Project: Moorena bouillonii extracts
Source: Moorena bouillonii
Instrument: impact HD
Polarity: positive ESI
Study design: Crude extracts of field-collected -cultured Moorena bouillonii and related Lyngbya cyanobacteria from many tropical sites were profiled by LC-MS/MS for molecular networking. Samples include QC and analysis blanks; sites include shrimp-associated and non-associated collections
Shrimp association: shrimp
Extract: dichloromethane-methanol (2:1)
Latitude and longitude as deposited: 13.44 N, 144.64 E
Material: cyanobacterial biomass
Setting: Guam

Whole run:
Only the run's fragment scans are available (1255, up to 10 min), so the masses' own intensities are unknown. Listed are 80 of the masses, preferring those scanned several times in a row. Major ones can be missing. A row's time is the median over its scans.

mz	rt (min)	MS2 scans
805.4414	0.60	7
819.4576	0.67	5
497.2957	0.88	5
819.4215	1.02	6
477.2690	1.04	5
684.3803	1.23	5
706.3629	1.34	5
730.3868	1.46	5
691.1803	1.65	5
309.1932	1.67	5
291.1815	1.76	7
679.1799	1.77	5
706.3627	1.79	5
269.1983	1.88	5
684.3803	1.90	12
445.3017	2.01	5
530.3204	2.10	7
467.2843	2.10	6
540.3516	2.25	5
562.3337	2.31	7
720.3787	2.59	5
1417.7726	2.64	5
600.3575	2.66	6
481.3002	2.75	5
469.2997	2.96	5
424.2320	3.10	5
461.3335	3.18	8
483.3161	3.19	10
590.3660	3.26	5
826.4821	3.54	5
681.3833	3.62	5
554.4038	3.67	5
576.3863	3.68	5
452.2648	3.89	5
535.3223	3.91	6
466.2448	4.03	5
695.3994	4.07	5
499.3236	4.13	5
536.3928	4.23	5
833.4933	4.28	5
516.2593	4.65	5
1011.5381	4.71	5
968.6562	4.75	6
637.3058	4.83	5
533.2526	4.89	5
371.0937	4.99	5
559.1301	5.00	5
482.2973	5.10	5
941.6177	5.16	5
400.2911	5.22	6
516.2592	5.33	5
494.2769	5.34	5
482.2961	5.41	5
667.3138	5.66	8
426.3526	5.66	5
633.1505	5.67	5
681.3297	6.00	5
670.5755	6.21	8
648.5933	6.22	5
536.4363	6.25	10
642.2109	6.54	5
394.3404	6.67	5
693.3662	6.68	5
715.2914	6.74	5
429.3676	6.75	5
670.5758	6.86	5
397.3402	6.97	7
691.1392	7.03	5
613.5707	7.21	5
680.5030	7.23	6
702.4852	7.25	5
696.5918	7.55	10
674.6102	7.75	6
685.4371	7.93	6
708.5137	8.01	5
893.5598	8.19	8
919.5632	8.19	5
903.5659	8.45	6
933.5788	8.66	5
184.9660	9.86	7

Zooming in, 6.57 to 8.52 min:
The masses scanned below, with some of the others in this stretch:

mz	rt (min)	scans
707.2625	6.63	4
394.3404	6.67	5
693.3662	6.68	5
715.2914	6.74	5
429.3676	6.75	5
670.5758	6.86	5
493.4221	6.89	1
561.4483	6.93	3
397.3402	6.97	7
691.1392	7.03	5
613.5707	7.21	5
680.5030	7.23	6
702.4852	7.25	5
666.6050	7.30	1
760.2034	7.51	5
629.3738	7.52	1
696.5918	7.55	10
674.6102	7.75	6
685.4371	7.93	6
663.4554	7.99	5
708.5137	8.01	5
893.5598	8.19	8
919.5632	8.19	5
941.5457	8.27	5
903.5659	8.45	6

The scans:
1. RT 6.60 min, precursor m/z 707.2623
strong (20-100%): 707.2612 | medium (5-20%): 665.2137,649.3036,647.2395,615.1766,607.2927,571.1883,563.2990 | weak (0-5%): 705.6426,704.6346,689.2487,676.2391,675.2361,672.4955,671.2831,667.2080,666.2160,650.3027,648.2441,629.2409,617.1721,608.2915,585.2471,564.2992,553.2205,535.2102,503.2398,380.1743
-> Mass differences fit CH4O to 675.2361, HCl to 671.2831, C3H6 to 665.2137, C2H4O2 to 647.2395. Formula: undetermined. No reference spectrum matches.

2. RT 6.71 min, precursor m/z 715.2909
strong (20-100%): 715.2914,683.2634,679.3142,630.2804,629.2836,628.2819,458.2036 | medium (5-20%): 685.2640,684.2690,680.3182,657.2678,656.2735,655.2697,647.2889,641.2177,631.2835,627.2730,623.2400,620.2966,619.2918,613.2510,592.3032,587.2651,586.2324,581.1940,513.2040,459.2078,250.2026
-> Mass differences fit CH4O to 683.2634, HCl to 679.3142, C2H4O2 to 655.2697. Candidate ion formulas, none certain: C36H47N2O11S+, score 0.40. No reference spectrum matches.

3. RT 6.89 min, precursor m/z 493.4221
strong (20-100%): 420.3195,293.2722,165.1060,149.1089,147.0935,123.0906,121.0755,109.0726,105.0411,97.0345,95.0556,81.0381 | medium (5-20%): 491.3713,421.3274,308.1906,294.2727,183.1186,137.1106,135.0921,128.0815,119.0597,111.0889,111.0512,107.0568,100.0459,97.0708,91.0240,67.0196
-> Fragments with one fitting formula: 135.0921 C8H11N2+, 128.0815 C5H10N3O+, 121.0755 C7H9N2+. Formula: undetermined. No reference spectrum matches.

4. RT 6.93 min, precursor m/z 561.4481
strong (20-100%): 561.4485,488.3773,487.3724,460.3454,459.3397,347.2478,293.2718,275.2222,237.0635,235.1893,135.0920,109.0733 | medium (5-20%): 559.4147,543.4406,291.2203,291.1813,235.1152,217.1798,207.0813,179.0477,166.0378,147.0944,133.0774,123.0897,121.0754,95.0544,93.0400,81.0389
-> Fragments with one fitting formula: 135.0920 C8H11N2+, 121.0754 C7H9N2+. Formula: undetermined. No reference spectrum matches.

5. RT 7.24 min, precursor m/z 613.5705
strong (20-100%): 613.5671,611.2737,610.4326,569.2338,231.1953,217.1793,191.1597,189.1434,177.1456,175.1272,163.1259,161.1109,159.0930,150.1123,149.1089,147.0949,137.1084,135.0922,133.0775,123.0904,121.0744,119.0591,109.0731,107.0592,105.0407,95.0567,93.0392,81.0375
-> Fragments with one fitting formula: 135.0922 C8H11N2+. Formula: undetermined. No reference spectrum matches.

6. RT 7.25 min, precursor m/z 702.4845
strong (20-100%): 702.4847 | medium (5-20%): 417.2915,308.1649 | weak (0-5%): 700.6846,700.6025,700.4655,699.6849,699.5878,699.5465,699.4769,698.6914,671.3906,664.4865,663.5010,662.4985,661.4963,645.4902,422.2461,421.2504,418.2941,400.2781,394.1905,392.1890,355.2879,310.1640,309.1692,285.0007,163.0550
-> Formula: undetermined. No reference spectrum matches.

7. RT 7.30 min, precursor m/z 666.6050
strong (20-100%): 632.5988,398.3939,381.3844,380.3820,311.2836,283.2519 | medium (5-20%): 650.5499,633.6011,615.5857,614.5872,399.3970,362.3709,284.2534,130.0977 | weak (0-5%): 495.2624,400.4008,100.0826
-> Ion formula probably C41H80NO5+.

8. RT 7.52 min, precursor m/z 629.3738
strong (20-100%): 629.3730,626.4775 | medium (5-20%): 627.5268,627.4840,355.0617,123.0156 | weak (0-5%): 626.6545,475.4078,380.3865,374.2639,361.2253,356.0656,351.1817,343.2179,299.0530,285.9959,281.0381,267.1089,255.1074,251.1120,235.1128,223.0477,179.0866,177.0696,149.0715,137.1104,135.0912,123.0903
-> Ion formula probably C38H55NaO4P+. This ion alone may not settle the call.

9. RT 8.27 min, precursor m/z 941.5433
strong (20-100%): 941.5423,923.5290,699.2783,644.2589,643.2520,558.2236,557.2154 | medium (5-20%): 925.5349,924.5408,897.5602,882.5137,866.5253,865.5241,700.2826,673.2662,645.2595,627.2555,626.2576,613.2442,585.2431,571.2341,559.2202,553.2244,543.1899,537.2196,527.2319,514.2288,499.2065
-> Mass differences fit H2O to 923.5290. Formula: undetermined. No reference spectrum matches.

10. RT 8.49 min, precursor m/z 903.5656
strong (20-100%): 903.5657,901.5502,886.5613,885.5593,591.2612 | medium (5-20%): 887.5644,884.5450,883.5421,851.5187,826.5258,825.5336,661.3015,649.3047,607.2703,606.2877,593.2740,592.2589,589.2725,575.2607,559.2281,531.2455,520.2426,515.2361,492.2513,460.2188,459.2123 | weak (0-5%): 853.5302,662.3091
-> Ion formula probably C55H75N4O7+. This spectrum alone may not be enough to confirm it. Estimated probability 0.62.
Peak assignments:
520.2426 C29H34N3O6+
575.2607 C32H37N3O7+•
591.2612 C35H35N4O5+
592.2589 C36H36N2O6+•
593.2740 C35H37N4O5+
607.2703 C38H39O7+
649.3047 C40H43NO7+•
661.3015 C39H41N4O6+
825.5336 C53H69N4O4+ loss of C2H6O3
903.5657 C55H75N4O7+ (precursor)

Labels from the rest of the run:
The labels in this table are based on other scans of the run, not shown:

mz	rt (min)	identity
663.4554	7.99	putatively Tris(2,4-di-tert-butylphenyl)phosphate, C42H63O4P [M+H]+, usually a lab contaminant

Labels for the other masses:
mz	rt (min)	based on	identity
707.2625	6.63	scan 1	unknown
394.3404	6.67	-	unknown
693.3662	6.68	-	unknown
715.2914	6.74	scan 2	unknown
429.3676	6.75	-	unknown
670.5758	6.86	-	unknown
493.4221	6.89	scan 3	unknown
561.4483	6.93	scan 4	unknown
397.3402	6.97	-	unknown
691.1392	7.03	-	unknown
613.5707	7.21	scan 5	unknown
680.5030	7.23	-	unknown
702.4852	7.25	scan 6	unknown
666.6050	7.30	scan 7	tentatively C41H80NO5+
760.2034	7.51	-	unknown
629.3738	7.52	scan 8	tentatively C38H55NaO4P+
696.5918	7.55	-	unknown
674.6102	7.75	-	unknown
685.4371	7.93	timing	probably [M+Na]+ of the molecule that gives 663.4554 (putatively Tris(2,4-di-tert-butylphenyl)phosphate), usually a lab contaminant
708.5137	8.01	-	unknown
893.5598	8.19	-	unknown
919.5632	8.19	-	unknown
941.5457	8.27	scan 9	unknown
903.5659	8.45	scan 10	tentatively C55H75N4O7+

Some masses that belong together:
- At 7.99 min, 2 masses probably come from one molecule, putatively Tris(2,4-di-tert-butylphenyl)phosphate (C42H63O4P), usually a lab contaminant: 663.4554 [M+H]+ and 685.4371 [M+Na]+.